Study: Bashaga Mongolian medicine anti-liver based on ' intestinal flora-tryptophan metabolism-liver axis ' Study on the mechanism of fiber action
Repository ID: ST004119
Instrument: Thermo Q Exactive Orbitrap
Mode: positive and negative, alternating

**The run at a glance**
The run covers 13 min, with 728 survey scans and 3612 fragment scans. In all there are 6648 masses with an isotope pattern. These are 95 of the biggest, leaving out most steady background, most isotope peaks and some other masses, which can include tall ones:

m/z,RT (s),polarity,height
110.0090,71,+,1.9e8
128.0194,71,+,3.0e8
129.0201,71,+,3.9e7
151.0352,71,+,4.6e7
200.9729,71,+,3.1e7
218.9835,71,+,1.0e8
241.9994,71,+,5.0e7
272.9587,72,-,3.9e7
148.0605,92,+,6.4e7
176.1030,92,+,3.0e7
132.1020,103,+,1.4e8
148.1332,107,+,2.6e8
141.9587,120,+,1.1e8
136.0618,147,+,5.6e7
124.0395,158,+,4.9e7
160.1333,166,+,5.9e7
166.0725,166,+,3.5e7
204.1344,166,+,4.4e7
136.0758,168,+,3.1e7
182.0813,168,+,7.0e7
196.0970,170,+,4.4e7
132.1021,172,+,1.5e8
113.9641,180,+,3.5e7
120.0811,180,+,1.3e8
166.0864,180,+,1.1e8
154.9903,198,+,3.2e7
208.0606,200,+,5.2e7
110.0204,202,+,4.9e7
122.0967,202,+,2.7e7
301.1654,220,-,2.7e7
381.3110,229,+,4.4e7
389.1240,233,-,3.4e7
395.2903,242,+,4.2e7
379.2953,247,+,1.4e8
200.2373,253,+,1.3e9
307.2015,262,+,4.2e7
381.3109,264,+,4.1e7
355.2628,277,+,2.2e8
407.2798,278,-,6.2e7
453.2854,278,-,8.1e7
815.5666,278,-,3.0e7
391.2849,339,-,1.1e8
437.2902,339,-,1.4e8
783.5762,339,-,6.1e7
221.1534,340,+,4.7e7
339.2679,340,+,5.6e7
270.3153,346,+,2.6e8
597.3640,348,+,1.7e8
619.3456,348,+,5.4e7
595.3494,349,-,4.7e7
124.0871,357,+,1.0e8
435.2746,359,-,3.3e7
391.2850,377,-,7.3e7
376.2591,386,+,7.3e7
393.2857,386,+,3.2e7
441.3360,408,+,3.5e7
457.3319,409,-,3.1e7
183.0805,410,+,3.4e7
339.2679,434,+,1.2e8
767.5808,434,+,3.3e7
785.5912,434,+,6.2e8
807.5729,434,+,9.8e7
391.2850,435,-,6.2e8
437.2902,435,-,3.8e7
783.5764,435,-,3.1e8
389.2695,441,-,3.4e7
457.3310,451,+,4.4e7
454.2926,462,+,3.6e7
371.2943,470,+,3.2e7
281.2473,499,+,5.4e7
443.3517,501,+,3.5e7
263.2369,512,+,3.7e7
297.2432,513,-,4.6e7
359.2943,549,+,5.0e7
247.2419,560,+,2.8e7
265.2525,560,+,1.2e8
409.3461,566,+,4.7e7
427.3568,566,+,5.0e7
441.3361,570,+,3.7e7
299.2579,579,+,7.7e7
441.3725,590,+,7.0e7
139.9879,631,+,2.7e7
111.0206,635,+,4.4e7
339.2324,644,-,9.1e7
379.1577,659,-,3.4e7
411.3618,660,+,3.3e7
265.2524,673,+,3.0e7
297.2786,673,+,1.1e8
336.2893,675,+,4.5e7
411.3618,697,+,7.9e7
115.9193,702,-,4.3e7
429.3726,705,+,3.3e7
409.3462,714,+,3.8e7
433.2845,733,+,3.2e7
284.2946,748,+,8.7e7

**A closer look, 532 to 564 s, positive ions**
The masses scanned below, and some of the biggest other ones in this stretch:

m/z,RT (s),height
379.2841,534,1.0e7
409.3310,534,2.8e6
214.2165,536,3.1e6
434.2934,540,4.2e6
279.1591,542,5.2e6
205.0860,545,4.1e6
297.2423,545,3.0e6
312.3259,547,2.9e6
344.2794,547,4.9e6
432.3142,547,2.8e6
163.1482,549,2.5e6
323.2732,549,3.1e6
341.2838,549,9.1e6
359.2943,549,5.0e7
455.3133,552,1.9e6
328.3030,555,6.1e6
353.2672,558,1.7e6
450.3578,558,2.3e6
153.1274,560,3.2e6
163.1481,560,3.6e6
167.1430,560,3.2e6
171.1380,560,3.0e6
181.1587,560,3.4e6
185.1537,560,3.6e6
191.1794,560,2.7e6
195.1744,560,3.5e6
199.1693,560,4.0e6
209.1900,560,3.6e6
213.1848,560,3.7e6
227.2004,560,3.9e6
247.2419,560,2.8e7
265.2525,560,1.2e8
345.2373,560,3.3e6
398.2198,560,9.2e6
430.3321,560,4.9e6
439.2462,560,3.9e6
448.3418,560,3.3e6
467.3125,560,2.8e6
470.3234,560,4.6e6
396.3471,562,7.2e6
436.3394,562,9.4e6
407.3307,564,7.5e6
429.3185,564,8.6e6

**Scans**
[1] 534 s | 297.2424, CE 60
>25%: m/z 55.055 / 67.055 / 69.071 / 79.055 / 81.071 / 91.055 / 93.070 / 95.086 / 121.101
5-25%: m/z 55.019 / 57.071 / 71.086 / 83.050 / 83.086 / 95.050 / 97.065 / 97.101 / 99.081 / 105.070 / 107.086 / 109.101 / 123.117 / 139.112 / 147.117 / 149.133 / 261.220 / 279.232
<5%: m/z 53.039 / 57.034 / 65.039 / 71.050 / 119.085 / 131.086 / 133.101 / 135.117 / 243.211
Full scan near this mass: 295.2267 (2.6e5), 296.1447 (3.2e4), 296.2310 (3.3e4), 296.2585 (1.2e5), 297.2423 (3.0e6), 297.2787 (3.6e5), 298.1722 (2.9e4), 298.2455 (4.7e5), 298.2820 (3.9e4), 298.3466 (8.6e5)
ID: Tentatively the lipid FA 18:2;O (C18H32O3, [M+H]+). Estimated probability 0.60.
Assigned peaks: m/z 149.133 C11H17+; m/z 147.117 C11H15+; m/z 139.112 C9H15O+; m/z 131.086 C10H11+; m/z 123.117 C9H15+; m/z 121.101 C9H13+; m/z 109.101 C8H13+; m/z 107.086 C8H11+; m/z 105.070 C8H9+; m/z 99.081 C6H11O+; m/z 97.101 C7H13+; m/z 97.065 C6H9O+; m/z 95.086 C7H11+; m/z 95.050 C6H7O+; m/z 93.070 C7H9+; m/z 91.055 C7H7+; m/z 83.086 C6H11+; m/z 83.050 C5H7O+; m/z 81.071 C6H9+; m/z 79.055 C6H7+; m/z 71.086 C5H11+; m/z 69.071 C5H9+; m/z 67.055 C5H7+; m/z 57.071 C4H9+; m/z 55.055 C4H7+; m/z 55.019 C3H3O+; m/z 53.039 C4H5+

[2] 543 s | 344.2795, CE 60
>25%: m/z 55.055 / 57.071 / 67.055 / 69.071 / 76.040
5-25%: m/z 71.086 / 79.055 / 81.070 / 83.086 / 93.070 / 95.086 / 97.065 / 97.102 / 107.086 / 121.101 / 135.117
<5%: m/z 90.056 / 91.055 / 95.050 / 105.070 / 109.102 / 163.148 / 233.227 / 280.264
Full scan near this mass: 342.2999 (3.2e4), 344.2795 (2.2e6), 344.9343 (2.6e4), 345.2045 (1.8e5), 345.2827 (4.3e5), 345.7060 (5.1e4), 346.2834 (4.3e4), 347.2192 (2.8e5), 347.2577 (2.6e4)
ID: Ion formula C19H38NO4+; adduct and structure open. Estimated probability 1.00.
Assigned peaks: m/z 233.227 C17H29+; m/z 135.117 C10H15+; m/z 121.101 C9H13+; m/z 109.102 C8H13+; m/z 107.086 C8H11+; m/z 97.102 C7H13+; m/z 97.065 C6H9O+; m/z 95.086 C7H11+; m/z 93.070 C7H9+; m/z 91.055 C7H7+; m/z 90.056 C3H8NO2+; m/z 83.086 C6H11+; m/z 81.070 C6H9+; m/z 79.055 C6H7+; m/z 76.040 C2H6NO2+; m/z 71.086 C5H11+; m/z 69.071 C5H9+; m/z 67.055 C5H7+; m/z 57.071 C4H9+; m/z 55.055 C4H7+

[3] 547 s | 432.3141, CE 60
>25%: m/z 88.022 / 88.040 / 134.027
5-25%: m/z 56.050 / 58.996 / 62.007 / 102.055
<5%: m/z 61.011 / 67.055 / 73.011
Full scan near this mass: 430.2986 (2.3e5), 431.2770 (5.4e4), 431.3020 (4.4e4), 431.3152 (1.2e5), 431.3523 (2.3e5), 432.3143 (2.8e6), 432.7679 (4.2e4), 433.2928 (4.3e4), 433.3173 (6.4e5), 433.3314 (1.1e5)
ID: Tentative formulas, best first: C23H46NO4S+ 0.88. If right, neutral C23H45NO4S, [M+H]+. Under C23H46NO4S+: peaks explained: 134.027 C4H8NO2S+, 102.055 C4H8NO2+, 88.040 C3H6NO2+, 88.022 C3H6NS+, 62.007 CH4NS+, 58.996 C2H3S+, 56.050 C3H6N+.

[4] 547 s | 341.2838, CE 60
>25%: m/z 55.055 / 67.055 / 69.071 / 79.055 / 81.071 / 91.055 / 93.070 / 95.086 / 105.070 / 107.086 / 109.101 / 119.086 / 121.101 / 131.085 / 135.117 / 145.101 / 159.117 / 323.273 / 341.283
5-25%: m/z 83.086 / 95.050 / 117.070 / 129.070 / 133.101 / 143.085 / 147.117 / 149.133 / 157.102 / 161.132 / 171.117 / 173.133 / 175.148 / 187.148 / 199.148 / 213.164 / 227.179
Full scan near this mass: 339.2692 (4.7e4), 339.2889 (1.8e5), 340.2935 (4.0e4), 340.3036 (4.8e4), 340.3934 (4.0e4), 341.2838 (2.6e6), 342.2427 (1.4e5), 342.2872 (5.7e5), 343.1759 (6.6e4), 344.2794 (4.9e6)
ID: By mass alone: 173.133 C13H17+, 157.102 C12H13+, 149.133 C11H17+, 135.117 C10H15+, 133.101 C10H13+, 121.101 C9H13+, 119.086 C9H11+, 117.070 C9H9+, 109.101 C8H13+, 107.086 C8H11+, 105.070 C8H9+, 95.086 C7H11+, 95.050 C6H7O+, 93.070 C7H9+, 91.055 C7H7+, 83.086 C6H11+, 81.071 C6H9+, 79.055 C6H7+, 69.071 C5H9+. Commonly read as 91.055 (benzyl or tropylium), though other structures fit.

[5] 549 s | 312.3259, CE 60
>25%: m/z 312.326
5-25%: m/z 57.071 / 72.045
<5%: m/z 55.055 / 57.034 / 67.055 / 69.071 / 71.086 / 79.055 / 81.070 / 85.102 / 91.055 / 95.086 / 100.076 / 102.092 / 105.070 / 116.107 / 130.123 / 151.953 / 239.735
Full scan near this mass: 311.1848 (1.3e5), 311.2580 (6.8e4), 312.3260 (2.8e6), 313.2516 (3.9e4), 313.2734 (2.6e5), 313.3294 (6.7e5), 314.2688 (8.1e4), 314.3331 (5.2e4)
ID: C20H42NO+; most likely C20H41NO as [M+H]+. No structure assigned. Estimated probability 0.95. Likely class: Fatty Acyls.
Assigned peaks: m/z 312.326 C20H42NO+ precursor; m/z 130.123 C7H16NO+; m/z 116.107 C6H14NO+; m/z 102.092 C5H12NO+; m/z 100.076 C5H10NO+; m/z 95.086 C7H11+; m/z 85.102 C6H13+; m/z 81.070 C6H9+; m/z 79.055 C6H7+; m/z 72.045 C3H6NO+; m/z 71.086 C5H11+; m/z 69.071 C5H9+; m/z 67.055 C5H7+; m/z 57.071 C4H9+; m/z 57.034 C3H5O+; m/z 55.055 C4H7+

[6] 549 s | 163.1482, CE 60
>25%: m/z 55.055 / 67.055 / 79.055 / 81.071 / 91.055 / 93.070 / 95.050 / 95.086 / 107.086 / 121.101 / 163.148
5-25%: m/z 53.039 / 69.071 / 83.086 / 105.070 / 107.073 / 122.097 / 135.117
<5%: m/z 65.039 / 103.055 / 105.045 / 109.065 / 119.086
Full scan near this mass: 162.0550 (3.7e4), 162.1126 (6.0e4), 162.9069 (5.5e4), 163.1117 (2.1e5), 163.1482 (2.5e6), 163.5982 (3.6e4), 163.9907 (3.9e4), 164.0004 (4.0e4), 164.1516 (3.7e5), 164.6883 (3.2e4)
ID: Ion formula C12H19+; adduct and structure open. Estimated probability 0.99.
Assigned peaks: m/z 163.148 C12H19+ precursor; m/z 135.117 C10H15+; m/z 121.101 C9H13+; m/z 107.086 C8H11+; m/z 105.070 C8H9+; m/z 95.086 C7H11+; m/z 93.070 C7H9+; m/z 91.055 C7H7+; m/z 83.086 C6H11+; m/z 81.071 C6H9+; m/z 79.055 C6H7+; m/z 69.071 C5H9+; m/z 67.055 C5H7+; m/z 65.039 C5H5+; m/z 55.055 C4H7+; m/z 53.039 C4H5+

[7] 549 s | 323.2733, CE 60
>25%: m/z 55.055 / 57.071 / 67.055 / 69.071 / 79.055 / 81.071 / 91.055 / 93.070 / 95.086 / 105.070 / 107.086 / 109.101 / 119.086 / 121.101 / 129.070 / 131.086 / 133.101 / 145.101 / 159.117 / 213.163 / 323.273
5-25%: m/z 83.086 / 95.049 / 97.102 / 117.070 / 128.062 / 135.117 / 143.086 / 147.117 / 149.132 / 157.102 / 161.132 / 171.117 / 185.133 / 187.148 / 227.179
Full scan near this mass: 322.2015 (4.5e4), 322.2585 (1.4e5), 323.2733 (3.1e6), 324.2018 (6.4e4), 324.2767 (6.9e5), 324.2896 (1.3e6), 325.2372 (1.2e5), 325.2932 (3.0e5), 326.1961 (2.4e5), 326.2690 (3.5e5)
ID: Ion formula C24H35+; adduct and structure open. This ion alone may not settle the call. Estimated probability 0.98.
Assigned peaks: m/z 323.273 C24H35+ precursor; m/z 185.133 C14H17+; m/z 171.117 C13H15+; m/z 161.132 C12H17+; m/z 159.117 C12H15+; m/z 157.102 C12H13+; m/z 149.132 C11H17+; m/z 147.117 C11H15+; m/z 145.101 C11H13+; m/z 143.086 C11H11+; m/z 135.117 C10H15+; m/z 133.101 C10H13+; m/z 131.086 C10H11+; m/z 129.070 C10H9+; m/z 128.062 C10H8+•; m/z 121.101 C9H13+; m/z 119.086 C9H11+; m/z 117.070 C9H9+; m/z 109.101 C8H13+; m/z 107.086 C8H11+; m/z 105.070 C8H9+; m/z 97.102 C7H13+; m/z 95.086 C7H11+; m/z 93.070 C7H9+; m/z 91.055 C7H7+; m/z 83.086 C6H11+; m/z 81.071 C6H9+; m/z 79.055 C6H7+; m/z 69.071 C5H9+; m/z 67.055 C5H7+; m/z 57.071 C4H9+; m/z 55.055 C4H7+

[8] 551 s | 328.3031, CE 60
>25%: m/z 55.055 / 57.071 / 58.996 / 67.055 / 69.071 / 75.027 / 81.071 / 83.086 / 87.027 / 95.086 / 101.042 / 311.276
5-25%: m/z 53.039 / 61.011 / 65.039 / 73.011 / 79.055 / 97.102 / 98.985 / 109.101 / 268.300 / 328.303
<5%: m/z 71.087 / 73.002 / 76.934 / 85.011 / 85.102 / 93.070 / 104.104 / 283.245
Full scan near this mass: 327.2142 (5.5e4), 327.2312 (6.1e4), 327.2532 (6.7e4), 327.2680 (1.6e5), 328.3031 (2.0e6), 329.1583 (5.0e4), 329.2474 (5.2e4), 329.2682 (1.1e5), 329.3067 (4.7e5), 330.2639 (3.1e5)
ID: Ion formula C20H42NS+; adduct and structure open. Estimated probability 0.96.
Assigned peaks: m/z 328.303 C20H42NS+ precursor; m/z 109.101 C8H13+; m/z 101.042 C5H9S+; m/z 97.102 C7H13+; m/z 95.086 C7H11+; m/z 93.070 C7H9+; m/z 87.027 C4H7S+; m/z 85.102 C6H13+; m/z 85.011 C4H5S+; m/z 83.086 C6H11+; m/z 81.071 C6H9+; m/z 79.055 C6H7+; m/z 75.027 C3H7S+; m/z 73.011 C3H5S+; m/z 71.087 C5H11+; m/z 69.071 C5H9+; m/z 67.055 C5H7+; m/z 65.039 C5H5+; m/z 61.011 C2H5S+; m/z 58.996 C2H3S+; m/z 57.071 C4H9+; m/z 55.055 C4H7+; m/z 53.039 C4H5+

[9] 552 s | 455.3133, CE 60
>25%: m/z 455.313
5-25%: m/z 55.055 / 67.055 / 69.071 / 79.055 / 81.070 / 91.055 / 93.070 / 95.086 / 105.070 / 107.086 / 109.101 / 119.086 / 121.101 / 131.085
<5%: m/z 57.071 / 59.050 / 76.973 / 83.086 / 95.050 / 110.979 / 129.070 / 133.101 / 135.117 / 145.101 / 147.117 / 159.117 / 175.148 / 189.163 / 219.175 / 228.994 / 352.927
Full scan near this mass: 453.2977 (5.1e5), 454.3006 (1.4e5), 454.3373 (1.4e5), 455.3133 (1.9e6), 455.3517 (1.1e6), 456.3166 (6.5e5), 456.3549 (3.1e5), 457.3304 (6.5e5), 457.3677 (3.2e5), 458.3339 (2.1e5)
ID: Tentative formulas, best first: C22H48O7P+ 0.42; C27H44NaO4+ 0.13. By mass alone: 147.117 C11H15+, 135.117 C10H15+, 133.101 C10H13+, 129.070 C10H9+, 119.086 C9H11+, 109.101 C8H13+, 107.086 C8H11+, 105.070 C8H9+, 95.086 C7H11+, 95.050 C6H7O+, 93.070 C7H9+, 91.055 C7H7+, 83.086 C6H11+, 81.070 C6H9+, 79.055 C6H7+, 69.071 C5H9+. Commonly read as 91.055 (benzyl or tropylium), though other structures fit.

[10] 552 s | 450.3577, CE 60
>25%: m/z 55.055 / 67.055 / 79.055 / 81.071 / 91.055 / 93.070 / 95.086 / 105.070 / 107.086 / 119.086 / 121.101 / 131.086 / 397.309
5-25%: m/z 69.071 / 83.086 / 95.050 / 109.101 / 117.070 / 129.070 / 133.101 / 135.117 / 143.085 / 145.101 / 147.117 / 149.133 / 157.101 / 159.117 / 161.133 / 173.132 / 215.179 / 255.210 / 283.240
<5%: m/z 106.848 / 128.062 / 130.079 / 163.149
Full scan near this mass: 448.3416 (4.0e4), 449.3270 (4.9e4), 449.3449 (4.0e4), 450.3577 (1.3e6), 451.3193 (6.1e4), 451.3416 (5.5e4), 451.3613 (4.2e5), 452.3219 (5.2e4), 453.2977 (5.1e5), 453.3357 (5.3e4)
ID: Ion formula C27H48NO4+; adduct and structure open. Estimated probability 0.99. Likely class: Steroids and steroid derivatives.
Assigned peaks: m/z 173.132 C13H17+; m/z 163.149 C12H19+; m/z 161.133 C12H17+; m/z 159.117 C12H15+; m/z 157.101 C12H13+; m/z 149.133 C11H17+; m/z 147.117 C11H15+; m/z 145.101 C11H13+; m/z 143.085 C11H11+; m/z 135.117 C10H15+; m/z 133.101 C10H13+; m/z 131.086 C10H11+; m/z 129.070 C10H9+; m/z 121.101 C9H13+; m/z 119.086 C9H11+; m/z 117.070 C9H9+; m/z 109.101 C8H13+; m/z 107.086 C8H11+; m/z 105.070 C8H9+; m/z 95.086 C7H11+; m/z 95.050 C6H7O+; m/z 93.070 C7H9+; m/z 91.055 C7H7+; m/z 83.086 C6H11+; m/z 81.071 C6H9+; m/z 79.055 C6H7+; m/z 69.071 C5H9+; m/z 67.055 C5H7+; m/z 55.055 C4H7+

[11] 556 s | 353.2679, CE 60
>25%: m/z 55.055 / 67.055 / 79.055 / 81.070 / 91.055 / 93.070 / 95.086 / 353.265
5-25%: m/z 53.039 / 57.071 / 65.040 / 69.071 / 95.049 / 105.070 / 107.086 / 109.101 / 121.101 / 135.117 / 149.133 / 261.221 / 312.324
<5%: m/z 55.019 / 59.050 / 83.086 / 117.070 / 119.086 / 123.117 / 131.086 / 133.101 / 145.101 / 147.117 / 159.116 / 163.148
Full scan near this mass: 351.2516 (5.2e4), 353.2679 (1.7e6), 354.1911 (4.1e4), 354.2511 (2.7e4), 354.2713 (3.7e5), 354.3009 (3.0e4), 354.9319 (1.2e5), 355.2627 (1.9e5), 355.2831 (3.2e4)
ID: Probably MG 18:3, C21H36O4, as [M+H]+. Estimated probability 0.77.
Assigned peaks: m/z 149.133 C11H17+; m/z 135.117 C10H15+; m/z 131.086 C10H11+; m/z 121.101 C9H13+; m/z 119.086 C9H11+; m/z 109.101 C8H13+; m/z 107.086 C8H11+; m/z 105.070 C8H9+; m/z 95.086 C7H11+; m/z 95.049 C6H7O+; m/z 93.070 C7H9+; m/z 91.055 C7H7+; m/z 81.070 C6H9+; m/z 79.055 C6H7+; m/z 69.071 C5H9+; m/z 67.055 C5H7+; m/z 65.040 C5H5+; m/z 57.071 C4H9+; m/z 55.055 C4H7+; m/z 53.039 C4H5+

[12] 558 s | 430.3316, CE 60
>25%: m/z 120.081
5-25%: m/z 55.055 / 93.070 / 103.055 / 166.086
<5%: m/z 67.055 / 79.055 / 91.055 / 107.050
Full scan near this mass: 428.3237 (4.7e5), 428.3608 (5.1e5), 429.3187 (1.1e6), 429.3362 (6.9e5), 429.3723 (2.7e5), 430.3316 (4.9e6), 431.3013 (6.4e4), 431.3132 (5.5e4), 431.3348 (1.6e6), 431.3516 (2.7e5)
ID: Tentatively the lipid FA 18:1 amide of phenylalanine (C27H43NO3, [M+H]+). Estimated probability 0.52.
Assigned peaks: m/z 166.086 C9H12NO2+; m/z 120.081 C8H10N+; m/z 103.055 C8H7+; m/z 93.070 C7H9+; m/z 79.055 C6H7+; m/z 67.055 C5H7+; m/z 55.055 C4H7+

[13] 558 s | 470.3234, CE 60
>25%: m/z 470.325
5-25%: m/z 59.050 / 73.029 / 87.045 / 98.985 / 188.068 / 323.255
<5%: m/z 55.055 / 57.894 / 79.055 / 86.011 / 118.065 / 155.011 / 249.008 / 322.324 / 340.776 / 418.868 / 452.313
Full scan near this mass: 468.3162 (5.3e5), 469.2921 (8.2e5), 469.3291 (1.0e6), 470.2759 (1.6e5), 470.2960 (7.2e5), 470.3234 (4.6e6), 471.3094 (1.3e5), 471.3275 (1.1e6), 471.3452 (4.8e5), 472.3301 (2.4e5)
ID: C27H45NNaO4+; most likely C27H45NO4 as [M+Na]+. No structure assigned. Estimated probability 0.93. Likely class: Carboxylic acids and derivatives. This ion alone may not settle the call.
Assigned peaks: m/z 470.325 C27H45NNaO4+ precursor; m/z 188.068 C9H11NNaO2+; m/z 118.065 C8H8N+; m/z 87.045 C4H7O2+; m/z 79.055 C6H7+; m/z 73.029 C3H5O2+; m/z 59.050 C3H7O+; m/z 55.055 C4H7+

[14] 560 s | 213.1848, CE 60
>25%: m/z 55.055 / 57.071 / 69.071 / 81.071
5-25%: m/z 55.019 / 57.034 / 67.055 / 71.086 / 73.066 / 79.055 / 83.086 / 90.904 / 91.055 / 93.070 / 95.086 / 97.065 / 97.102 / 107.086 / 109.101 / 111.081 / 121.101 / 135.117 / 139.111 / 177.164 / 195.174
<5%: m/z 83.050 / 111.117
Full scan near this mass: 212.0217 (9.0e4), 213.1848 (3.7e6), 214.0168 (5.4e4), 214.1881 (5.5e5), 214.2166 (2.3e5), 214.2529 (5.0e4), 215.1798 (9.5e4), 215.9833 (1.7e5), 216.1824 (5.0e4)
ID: Ion formula C13H25O2+; adduct and structure open. Estimated probability 0.99.
Assigned peaks: m/z 177.164 C13H21+; m/z 139.111 C9H15O+; m/z 135.117 C10H15+; m/z 111.117 C8H15+; m/z 111.081 C7H11O+; m/z 109.101 C8H13+; m/z 107.086 C8H11+; m/z 97.102 C7H13+; m/z 97.065 C6H9O+; m/z 95.086 C7H11+; m/z 93.070 C7H9+; m/z 91.055 C7H7+; m/z 83.086 C6H11+; m/z 83.050 C5H7O+; m/z 81.071 C6H9+; m/z 79.055 C6H7+; m/z 73.066 C4H9O+; m/z 71.086 C5H11+; m/z 69.071 C5H9+; m/z 67.055 C5H7+; m/z 57.071 C4H9+; m/z 57.034 C3H5O+; m/z 55.055 C4H7+; m/z 55.019 C3H3O+

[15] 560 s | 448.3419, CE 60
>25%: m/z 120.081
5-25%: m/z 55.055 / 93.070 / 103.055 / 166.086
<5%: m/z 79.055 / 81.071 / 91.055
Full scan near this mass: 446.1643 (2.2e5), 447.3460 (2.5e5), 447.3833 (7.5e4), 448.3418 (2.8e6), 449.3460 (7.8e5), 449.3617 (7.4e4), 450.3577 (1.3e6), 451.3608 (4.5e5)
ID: Elutes with scan 13, and together they fit one molecule, C27H45NO4, as [M+Na]+ there and [M+H]+ here. So this ion is probably C27H46NO4+.
Assigned peaks: m/z 166.086 C9H12NO2+; m/z 120.081 C8H10N+; m/z 103.055 C8H7+; m/z 93.070 C7H9+; m/z 79.055 C6H7+; m/z 55.055 C4H7+

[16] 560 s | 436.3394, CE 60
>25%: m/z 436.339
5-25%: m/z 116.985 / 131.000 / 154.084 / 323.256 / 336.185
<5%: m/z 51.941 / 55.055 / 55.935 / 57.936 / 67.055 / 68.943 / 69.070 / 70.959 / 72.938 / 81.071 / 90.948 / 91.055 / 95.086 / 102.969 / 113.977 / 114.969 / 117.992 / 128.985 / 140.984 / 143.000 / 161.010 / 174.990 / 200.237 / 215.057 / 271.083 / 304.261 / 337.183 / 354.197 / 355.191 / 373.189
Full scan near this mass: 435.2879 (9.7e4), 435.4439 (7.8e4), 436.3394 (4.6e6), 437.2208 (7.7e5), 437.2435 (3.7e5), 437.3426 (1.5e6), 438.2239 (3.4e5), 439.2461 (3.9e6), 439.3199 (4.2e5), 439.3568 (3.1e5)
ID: Tentative composition C24H47NNaO4+.

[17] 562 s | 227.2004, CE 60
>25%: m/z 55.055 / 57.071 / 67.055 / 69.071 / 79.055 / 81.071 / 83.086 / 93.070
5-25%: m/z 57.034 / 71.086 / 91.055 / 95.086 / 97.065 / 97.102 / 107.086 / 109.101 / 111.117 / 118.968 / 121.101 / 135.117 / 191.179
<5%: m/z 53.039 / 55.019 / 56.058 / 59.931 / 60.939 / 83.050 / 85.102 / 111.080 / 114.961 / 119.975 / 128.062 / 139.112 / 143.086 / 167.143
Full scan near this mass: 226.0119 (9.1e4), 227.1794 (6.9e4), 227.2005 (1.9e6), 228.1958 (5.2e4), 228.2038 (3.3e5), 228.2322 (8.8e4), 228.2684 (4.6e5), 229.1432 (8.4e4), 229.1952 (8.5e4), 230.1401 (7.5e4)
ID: Ion formula C14H27O2+; adduct and structure open. Estimated probability 1.00. Likely class: Fatty Acyls.
Assigned peaks: m/z 191.179 C14H23+; m/z 139.112 C9H15O+; m/z 121.101 C9H13+; m/z 111.117 C8H15+; m/z 111.080 C7H11O+; m/z 109.101 C8H13+; m/z 107.086 C8H11+; m/z 97.102 C7H13+; m/z 97.065 C6H9O+; m/z 95.086 C7H11+; m/z 93.070 C7H9+; m/z 91.055 C7H7+; m/z 85.102 C6H13+; m/z 83.086 C6H11+; m/z 83.050 C5H7O+; m/z 81.071 C6H9+; m/z 79.055 C6H7+; m/z 71.086 C5H11+; m/z 69.071 C5H9+; m/z 67.055 C5H7+; m/z 57.071 C4H9+; m/z 57.034 C3H5O+; m/z 55.055 C4H7+; m/z 55.019 C3H3O+

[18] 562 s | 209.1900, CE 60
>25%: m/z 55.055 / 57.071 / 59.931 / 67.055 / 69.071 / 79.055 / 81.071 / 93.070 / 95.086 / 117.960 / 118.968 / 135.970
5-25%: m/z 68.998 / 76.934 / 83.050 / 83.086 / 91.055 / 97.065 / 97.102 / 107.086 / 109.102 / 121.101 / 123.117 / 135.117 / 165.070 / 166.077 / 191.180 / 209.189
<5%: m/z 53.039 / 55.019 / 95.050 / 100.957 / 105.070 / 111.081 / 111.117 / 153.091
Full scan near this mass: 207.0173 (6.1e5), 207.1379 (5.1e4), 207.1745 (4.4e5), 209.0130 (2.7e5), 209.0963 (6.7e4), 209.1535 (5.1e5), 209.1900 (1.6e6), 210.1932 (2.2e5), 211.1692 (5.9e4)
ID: Appears at about the same time as scan 17, and together they fit one molecule, C14H26O2, as [M+H]+ there and [M+H-H2O]+ here. That would make the ion C14H25O+.
Assigned peaks: m/z 209.189 C14H25O+ precursor; m/z 191.180 C14H23+; m/z 135.117 C10H15+; m/z 123.117 C9H15+; m/z 121.101 C9H13+; m/z 109.102 C8H13+; m/z 107.086 C8H11+; m/z 97.102 C7H13+; m/z 97.065 C6H9O+; m/z 95.086 C7H11+; m/z 95.050 C6H7O+; m/z 93.070 C7H9+; m/z 91.055 C7H7+; m/z 83.086 C6H11+; m/z 83.050 C5H7O+; m/z 81.071 C6H9+; m/z 79.055 C6H7+; m/z 69.071 C5H9+; m/z 67.055 C5H7+; m/z 57.071 C4H9+; m/z 55.055 C4H7+; m/z 55.019 C3H3O+; m/z 53.039 C4H5+

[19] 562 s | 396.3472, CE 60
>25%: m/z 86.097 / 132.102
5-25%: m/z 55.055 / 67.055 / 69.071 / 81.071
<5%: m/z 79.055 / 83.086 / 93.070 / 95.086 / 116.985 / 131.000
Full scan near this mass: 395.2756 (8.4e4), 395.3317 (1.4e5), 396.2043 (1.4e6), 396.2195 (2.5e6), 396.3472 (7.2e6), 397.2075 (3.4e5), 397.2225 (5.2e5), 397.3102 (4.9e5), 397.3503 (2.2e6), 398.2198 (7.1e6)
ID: C24H46NO3+; most likely C24H45NO3 as [M+H]+. No structure assigned. Estimated probability 0.95. Likely class: Carboxylic acids and derivatives.
Assigned peaks: m/z 132.102 C6H14NO2+; m/z 86.097 C5H12N+; m/z 81.071 C6H9+; m/z 79.055 C6H7+; m/z 69.071 C5H9+; m/z 67.055 C5H7+; m/z 55.055 C4H7+

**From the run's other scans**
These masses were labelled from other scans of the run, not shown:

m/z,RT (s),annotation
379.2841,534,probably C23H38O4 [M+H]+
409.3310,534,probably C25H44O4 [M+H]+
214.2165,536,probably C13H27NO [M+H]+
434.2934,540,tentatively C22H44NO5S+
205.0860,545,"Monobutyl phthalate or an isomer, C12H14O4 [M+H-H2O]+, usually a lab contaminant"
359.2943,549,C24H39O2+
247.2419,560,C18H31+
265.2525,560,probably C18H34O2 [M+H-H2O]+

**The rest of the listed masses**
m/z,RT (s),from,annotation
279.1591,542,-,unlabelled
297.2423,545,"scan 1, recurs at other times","tentatively FA 18:2;O, C18H32O3 [M+H]+ (perhaps background, or a peak's tail)"
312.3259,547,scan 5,probably C20H41NO [M+H]+
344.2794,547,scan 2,C19H38NO4+
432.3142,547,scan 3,unlabelled
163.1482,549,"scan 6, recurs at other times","C12H19+ (perhaps background, or a peak's tail)"
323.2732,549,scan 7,probably C24H35+
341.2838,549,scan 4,unlabelled
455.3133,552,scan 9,unlabelled
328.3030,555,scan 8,C20H42NS+
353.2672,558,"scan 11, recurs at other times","likely MG 18:3, C21H36O4 [M+H]+ (perhaps background, or a peak's tail)"
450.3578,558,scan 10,C27H48NO4+
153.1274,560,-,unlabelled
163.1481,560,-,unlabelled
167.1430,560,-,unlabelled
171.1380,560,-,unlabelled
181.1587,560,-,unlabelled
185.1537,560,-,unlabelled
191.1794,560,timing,probably [M+H-2H2O]+ of the molecule that gives 227.2004 (C14H26O2)
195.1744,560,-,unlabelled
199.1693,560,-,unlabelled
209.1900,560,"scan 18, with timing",probably [M+H-H2O]+ of the molecule that gives 227.2004 (C14H26O2)
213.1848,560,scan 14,C13H25O2+
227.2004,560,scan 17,"C14H27O2+, which with 209.1900 and 191.1794 fits [M+H]+ of C14H26O2"
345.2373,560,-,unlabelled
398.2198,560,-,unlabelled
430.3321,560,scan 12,"tentatively FA 18:1 amide of phenylalanine, C27H43NO3 [M+H]+"
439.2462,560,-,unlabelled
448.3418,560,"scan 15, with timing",probably [M+H]+ of the molecule that gives 470.3234 (C27H45NO4)
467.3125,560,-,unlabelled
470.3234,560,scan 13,probably C27H45NO4 [M+Na]+
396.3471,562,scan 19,probably C24H45NO3 [M+H]+
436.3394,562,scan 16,tentatively C24H47NNaO4+
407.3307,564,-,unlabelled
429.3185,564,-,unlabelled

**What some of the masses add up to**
- At 560 s, 2 masses probably come from one molecule, C27H45NO4: 470.3234 [M+Na]+ and 448.3418 [M+H]+.
- At 560 s, 3 masses probably come from one molecule, C14H26O2: 227.2004 [M+H]+, 209.1900 [M+H-H2O]+ and 191.1794 [M+H-2H2O]+.